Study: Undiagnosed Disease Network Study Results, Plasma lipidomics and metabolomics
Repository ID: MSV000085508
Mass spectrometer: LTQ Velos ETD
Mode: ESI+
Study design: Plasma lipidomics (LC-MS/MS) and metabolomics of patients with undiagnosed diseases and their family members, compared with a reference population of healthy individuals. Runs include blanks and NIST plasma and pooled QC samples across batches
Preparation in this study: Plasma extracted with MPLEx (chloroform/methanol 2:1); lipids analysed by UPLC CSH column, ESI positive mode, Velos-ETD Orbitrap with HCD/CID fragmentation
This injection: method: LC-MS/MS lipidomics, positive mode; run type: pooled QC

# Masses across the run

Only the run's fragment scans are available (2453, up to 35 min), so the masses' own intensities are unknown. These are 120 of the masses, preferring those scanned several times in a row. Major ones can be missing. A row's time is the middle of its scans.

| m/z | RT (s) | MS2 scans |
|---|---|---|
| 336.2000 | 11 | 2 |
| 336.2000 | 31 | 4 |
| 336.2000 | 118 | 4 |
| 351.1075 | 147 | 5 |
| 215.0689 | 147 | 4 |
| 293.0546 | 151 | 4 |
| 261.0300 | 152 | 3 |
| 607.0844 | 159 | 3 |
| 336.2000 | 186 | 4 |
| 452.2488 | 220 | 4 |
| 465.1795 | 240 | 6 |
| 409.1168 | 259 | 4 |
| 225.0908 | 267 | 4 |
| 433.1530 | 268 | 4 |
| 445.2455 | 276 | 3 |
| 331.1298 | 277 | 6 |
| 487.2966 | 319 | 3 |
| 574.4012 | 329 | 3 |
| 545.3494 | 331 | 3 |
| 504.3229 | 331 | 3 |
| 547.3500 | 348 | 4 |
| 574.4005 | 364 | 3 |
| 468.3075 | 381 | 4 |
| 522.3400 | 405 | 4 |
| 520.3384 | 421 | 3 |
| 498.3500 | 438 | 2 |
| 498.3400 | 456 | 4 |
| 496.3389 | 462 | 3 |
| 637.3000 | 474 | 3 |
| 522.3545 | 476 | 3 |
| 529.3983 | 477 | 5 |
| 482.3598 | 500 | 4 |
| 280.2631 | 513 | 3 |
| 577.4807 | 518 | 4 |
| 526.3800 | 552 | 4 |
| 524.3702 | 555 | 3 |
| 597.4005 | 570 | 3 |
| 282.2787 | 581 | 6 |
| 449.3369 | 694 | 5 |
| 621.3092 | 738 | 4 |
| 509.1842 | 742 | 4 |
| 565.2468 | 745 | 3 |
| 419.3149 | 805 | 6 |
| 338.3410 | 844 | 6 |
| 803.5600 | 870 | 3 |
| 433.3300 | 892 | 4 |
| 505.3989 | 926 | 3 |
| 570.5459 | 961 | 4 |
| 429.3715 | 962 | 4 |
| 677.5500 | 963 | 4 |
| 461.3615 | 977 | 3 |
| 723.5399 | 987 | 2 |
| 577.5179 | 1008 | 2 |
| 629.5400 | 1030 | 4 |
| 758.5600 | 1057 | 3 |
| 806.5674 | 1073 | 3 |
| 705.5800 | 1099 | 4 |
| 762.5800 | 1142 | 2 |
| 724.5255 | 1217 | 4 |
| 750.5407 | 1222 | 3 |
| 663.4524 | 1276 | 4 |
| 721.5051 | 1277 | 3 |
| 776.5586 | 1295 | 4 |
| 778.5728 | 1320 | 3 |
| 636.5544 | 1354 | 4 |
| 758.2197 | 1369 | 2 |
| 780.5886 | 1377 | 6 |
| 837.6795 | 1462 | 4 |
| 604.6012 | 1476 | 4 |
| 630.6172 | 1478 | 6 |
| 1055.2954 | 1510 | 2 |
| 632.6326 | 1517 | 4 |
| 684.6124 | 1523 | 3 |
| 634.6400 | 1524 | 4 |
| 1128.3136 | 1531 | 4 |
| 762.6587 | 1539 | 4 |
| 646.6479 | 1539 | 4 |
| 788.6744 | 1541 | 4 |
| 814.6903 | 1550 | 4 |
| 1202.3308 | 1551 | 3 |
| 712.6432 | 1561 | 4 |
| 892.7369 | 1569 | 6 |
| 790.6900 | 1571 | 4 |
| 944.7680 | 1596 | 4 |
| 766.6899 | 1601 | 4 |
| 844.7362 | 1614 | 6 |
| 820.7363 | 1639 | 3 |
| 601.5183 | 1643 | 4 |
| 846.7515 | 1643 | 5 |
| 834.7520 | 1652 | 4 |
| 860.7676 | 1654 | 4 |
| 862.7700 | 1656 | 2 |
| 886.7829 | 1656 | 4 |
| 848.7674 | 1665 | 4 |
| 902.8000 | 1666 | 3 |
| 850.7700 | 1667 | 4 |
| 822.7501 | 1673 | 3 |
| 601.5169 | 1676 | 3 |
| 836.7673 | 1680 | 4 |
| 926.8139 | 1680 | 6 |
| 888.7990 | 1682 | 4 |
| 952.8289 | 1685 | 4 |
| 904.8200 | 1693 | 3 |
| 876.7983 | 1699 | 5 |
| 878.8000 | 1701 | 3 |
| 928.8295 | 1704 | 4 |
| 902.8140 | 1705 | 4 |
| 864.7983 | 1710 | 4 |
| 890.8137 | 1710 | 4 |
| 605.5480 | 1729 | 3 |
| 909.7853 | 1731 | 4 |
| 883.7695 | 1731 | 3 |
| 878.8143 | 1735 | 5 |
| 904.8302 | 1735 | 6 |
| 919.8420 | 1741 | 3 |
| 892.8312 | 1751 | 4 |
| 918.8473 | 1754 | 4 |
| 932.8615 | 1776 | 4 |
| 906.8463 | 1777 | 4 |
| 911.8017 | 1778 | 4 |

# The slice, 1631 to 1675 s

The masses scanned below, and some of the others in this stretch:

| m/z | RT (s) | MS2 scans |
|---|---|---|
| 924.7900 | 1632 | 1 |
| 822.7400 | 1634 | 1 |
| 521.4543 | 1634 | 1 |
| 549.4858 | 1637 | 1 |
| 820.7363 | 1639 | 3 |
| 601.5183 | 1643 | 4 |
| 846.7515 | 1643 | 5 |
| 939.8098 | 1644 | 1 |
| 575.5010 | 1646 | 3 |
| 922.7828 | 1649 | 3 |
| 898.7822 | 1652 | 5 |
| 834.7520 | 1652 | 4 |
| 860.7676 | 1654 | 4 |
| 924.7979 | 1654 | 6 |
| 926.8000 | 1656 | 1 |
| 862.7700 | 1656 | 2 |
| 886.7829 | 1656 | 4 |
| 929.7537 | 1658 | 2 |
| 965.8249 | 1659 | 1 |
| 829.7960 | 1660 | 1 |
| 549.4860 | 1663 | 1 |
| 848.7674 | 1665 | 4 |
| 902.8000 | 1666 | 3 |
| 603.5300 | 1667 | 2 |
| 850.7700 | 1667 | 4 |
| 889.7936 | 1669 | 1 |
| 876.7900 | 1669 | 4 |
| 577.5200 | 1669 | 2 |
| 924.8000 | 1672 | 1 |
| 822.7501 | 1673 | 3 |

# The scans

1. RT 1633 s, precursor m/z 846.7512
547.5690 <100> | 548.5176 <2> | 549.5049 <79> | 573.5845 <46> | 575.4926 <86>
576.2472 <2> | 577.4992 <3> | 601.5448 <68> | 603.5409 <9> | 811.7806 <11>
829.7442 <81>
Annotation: Best ion formula, uncertain: C53H100NO6+. Estimated probability 0.73.
Assigned peaks: 575.4926 = C36H65NO4+•; 601.5448 = C39H71NO3+•

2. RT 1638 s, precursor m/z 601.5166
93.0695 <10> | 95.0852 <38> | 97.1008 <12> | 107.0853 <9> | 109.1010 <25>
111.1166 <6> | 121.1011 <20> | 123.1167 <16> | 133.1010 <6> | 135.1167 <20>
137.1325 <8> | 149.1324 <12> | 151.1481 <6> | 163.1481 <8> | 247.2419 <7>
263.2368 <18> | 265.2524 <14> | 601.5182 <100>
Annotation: C39H69O4+; most likely C39H70O5 as [M+H-H2O]+. No structure assigned. Estimated probability 0.85.
Assigned peaks: 93.0695 = C7H9+; 95.0852 = C7H11+; 97.1008 = C7H13+; 107.0853 = C8H11+; 109.1010 = C8H13+; 111.1166 = C8H15+; 121.1011 = C9H13+; 123.1167 = C9H15+; 133.1010 = C10H13+; 135.1167 = C10H15+; 137.1325 = C10H17+; 149.1324 = C11H17+; 151.1481 = C11H19+; 163.1481 = C12H19+; 247.2419 = C18H31+; 263.2368 = C18H31O+; 265.2524 = C18H33O+; 601.5182 = C39H69O4+ precursor

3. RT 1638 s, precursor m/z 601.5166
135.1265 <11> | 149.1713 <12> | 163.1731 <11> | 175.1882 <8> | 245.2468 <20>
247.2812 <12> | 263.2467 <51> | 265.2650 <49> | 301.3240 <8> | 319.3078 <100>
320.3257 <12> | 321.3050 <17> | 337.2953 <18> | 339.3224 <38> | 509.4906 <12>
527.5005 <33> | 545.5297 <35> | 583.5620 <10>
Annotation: Best ion formula, uncertain: C39H69O4+. This scan alone may not settle the call.

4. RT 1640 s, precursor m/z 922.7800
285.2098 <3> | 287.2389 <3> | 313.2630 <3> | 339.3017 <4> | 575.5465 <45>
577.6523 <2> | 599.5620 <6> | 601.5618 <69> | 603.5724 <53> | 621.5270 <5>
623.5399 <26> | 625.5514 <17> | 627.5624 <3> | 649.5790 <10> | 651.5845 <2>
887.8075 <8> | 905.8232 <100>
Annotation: Best ion formula, uncertain: C59H104NO6+. Estimated probability 0.77.
Assigned peaks: 599.5620 = C37H75O5+; 623.5399 = C42H71O3+; 625.5514 = C42H73O3+

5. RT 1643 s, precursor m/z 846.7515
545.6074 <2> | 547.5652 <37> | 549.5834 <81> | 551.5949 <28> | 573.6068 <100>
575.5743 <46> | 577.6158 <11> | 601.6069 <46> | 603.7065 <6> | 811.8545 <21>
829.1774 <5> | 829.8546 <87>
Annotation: Best ion formula, uncertain: C53H100NO6+. This scan alone may not settle the call.

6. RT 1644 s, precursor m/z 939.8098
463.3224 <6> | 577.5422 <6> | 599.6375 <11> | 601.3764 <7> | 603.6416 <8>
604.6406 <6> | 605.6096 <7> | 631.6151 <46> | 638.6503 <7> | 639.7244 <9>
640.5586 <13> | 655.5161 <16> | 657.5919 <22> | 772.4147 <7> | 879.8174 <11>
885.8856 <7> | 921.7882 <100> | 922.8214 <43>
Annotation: Best ion formula, uncertain: C59H107N2O6+. Another ion of the same compound would help confirm this.

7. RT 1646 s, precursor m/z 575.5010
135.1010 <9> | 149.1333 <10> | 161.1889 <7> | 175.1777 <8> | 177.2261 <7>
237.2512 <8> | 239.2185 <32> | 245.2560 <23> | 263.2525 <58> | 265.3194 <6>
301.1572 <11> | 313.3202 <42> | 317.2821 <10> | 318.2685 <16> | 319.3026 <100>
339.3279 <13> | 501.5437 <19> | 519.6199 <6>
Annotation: Best ion formula, uncertain: C37H67O4+.

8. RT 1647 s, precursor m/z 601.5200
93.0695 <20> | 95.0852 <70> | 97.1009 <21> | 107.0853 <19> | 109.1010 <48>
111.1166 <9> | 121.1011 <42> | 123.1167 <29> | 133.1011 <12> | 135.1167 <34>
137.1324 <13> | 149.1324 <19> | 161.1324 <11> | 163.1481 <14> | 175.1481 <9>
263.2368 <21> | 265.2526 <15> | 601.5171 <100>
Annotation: C39H69O4+; most likely C39H70O5 as [M+H-H2O]+. No structure assigned. Estimated probability 0.84.
Assigned peaks: 93.0695 = C7H9+; 95.0852 = C7H11+; 97.1009 = C7H13+; 107.0853 = C8H11+; 109.1010 = C8H13+; 111.1166 = C8H15+; 121.1011 = C9H13+; 123.1167 = C9H15+; 133.1011 = C10H13+; 135.1167 = C10H15+; 137.1324 = C10H17+; 149.1324 = C11H17+; 161.1324 = C12H17+; 163.1481 = C12H19+; 175.1481 = C13H19+; 263.2368 = C18H31O+; 265.2526 = C18H33O+; 601.5171 = C39H69O4+ precursor

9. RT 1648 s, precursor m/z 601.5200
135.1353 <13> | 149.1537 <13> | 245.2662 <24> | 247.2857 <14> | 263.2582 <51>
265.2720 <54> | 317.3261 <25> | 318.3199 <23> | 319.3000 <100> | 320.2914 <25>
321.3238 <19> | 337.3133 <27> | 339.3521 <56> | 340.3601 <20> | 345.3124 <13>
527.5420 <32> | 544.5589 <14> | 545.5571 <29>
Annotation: Best ion formula, uncertain: C39H69O4+. This scan alone may not settle the call.

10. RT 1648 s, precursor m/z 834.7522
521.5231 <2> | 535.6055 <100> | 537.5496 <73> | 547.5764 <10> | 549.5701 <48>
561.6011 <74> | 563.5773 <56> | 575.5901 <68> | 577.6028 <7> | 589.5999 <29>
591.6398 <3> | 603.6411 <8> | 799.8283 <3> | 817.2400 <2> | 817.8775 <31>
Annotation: Best ion formula, uncertain: C52H100NO6+.

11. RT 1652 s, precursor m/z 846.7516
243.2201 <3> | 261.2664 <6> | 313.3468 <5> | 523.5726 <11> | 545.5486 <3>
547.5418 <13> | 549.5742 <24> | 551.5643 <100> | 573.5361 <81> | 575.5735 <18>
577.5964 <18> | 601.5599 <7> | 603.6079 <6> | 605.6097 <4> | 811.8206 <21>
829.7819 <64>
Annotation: Best ion formula, uncertain: C53H100NO6+. This scan alone may not settle the call.

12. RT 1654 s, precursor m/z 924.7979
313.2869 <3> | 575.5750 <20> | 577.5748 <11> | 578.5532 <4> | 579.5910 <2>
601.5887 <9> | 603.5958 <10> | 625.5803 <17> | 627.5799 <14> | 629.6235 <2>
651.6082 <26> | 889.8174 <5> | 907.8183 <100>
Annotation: Best ion formula, uncertain: C59H106NO6+. This scan alone may not settle the call. Much of the strong signal is not assigned to this ion.

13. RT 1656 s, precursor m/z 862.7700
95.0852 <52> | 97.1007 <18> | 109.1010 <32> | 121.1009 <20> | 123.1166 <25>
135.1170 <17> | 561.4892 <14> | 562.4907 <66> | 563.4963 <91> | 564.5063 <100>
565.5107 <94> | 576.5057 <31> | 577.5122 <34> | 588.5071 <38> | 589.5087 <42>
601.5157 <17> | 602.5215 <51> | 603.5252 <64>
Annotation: Best ion formula, uncertain: C54H102NO6+. What was isolated is the M+2 isotope of that ion.

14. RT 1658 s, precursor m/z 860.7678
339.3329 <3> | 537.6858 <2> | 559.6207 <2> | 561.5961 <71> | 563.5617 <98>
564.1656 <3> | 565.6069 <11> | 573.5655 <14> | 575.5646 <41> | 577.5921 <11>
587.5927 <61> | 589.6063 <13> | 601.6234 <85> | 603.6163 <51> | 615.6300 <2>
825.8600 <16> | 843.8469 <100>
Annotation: Best ion formula, uncertain: C54H102NO6+.

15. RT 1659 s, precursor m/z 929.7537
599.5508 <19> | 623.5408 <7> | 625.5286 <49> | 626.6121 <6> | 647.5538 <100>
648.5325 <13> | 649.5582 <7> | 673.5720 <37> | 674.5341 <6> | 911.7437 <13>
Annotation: Composition C59H102NaO6+; not identified further. Estimated probability 0.94. Class: Glycerolipids. This scan alone may not settle the call.
Assigned peaks: 623.5408 = C42H71O3+; 625.5286 = C43H70NaO+; 648.5325 = C40H72O6+•; 911.7437 = C59H100NaO5+ (loss of H2O)

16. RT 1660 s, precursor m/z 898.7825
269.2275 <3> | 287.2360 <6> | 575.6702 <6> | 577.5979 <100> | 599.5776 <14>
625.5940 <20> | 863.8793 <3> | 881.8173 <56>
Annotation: Best ion formula, uncertain: C57H104NO6+.

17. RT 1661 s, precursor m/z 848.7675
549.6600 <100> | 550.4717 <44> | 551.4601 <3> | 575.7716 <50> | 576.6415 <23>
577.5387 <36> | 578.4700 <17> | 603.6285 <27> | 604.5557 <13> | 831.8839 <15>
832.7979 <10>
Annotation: Best ion formula, uncertain: C53H102NO6+. This scan alone may not settle the call.

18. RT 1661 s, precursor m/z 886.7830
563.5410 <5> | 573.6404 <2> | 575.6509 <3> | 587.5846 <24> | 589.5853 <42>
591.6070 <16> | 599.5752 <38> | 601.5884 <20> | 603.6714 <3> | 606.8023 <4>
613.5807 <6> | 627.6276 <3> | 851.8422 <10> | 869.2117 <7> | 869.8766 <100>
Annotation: Best ion formula, uncertain: C56H104NO6+. Much of the strong signal is not assigned to this ion.

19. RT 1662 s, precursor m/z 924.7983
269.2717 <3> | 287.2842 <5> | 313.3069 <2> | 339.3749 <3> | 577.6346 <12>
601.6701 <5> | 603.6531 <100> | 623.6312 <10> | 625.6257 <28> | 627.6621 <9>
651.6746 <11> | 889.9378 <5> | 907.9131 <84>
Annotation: Best ion formula, uncertain: C59H106NO6+.

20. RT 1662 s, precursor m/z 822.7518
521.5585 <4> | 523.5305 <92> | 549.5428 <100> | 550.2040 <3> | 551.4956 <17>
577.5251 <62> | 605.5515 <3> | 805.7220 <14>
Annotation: Best ion formula, uncertain: C51H100NO6+. This scan alone may not settle the call.

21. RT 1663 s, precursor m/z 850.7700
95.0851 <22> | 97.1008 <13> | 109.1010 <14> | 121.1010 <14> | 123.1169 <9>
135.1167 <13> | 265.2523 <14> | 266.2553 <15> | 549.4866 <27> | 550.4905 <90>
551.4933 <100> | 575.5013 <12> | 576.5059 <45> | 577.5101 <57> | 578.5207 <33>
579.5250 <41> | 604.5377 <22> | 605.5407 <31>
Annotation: Best ion formula, uncertain: C53H102NO6+. What was isolated is the M+2 isotope of that ion.

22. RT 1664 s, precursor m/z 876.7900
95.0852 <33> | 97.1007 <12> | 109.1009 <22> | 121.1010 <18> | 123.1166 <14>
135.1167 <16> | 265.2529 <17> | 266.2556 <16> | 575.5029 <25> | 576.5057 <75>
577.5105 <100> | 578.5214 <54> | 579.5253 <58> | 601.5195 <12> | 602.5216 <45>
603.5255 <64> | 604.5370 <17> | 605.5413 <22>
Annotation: Best ion formula, uncertain: C55H104NO6+. What was isolated is the M+2 isotope of that ion.

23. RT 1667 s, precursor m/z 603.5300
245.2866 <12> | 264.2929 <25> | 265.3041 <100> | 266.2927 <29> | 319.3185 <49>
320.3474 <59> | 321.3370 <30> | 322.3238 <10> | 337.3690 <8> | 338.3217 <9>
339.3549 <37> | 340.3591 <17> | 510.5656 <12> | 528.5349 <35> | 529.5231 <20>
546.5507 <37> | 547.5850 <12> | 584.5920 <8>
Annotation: Composition C39H71O4+; not identified further. This scan alone may not settle the call.

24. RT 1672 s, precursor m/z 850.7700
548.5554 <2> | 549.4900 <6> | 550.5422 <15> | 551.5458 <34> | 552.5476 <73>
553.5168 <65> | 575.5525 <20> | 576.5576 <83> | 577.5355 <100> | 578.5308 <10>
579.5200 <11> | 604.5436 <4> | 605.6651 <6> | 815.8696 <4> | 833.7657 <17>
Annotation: Best ion formula, uncertain: C53H102NO6+. What was isolated is the M+2 isotope of that ion.

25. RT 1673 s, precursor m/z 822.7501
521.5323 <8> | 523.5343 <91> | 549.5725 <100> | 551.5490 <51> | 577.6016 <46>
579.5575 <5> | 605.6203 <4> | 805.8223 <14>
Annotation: Composition C51H100NO6+; not identified further. This scan alone may not settle the call.

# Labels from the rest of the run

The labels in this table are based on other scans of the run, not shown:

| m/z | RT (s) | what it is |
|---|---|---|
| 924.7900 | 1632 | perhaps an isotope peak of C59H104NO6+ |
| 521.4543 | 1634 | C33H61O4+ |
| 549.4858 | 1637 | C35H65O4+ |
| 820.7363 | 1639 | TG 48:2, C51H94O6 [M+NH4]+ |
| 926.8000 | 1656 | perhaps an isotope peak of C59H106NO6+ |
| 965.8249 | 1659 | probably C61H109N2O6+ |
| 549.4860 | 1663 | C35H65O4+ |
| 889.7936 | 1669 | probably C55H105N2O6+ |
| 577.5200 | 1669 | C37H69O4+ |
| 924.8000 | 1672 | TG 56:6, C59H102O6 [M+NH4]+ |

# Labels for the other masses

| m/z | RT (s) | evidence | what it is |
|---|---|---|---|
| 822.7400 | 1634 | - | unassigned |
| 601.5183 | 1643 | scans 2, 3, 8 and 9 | probably C39H70O5 [M+H-H2O]+ |
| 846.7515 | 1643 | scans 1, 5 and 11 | tentatively C53H100NO6+ |
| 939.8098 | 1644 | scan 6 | tentatively C59H107N2O6+ |
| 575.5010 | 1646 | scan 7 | tentatively C37H67O4+ |
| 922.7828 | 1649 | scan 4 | tentatively C59H104NO6+ |
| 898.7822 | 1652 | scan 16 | tentatively C57H104NO6+ |
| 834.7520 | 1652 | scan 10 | tentatively C52H100NO6+ |
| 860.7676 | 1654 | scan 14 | tentatively C54H102NO6+ |
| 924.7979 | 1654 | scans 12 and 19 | tentatively C59H106NO6+ (the spectrum may be mixed) |
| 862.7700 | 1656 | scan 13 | perhaps an isotope peak of C54H102NO6+ |
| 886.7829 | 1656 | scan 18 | tentatively C56H104NO6+ (the spectrum may be mixed) |
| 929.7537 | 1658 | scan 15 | probably C59H102NaO6+ |
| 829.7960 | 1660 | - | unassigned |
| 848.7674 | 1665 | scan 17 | tentatively C53H102NO6+ |
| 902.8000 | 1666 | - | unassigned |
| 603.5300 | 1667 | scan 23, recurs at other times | probably C39H71O4+ (perhaps background, or a peak's tail) |
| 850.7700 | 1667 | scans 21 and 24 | perhaps an isotope peak of C53H102NO6+ |
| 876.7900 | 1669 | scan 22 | perhaps an isotope peak of C55H104NO6+ |
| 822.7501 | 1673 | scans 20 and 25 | tentatively C51H100NO6+ |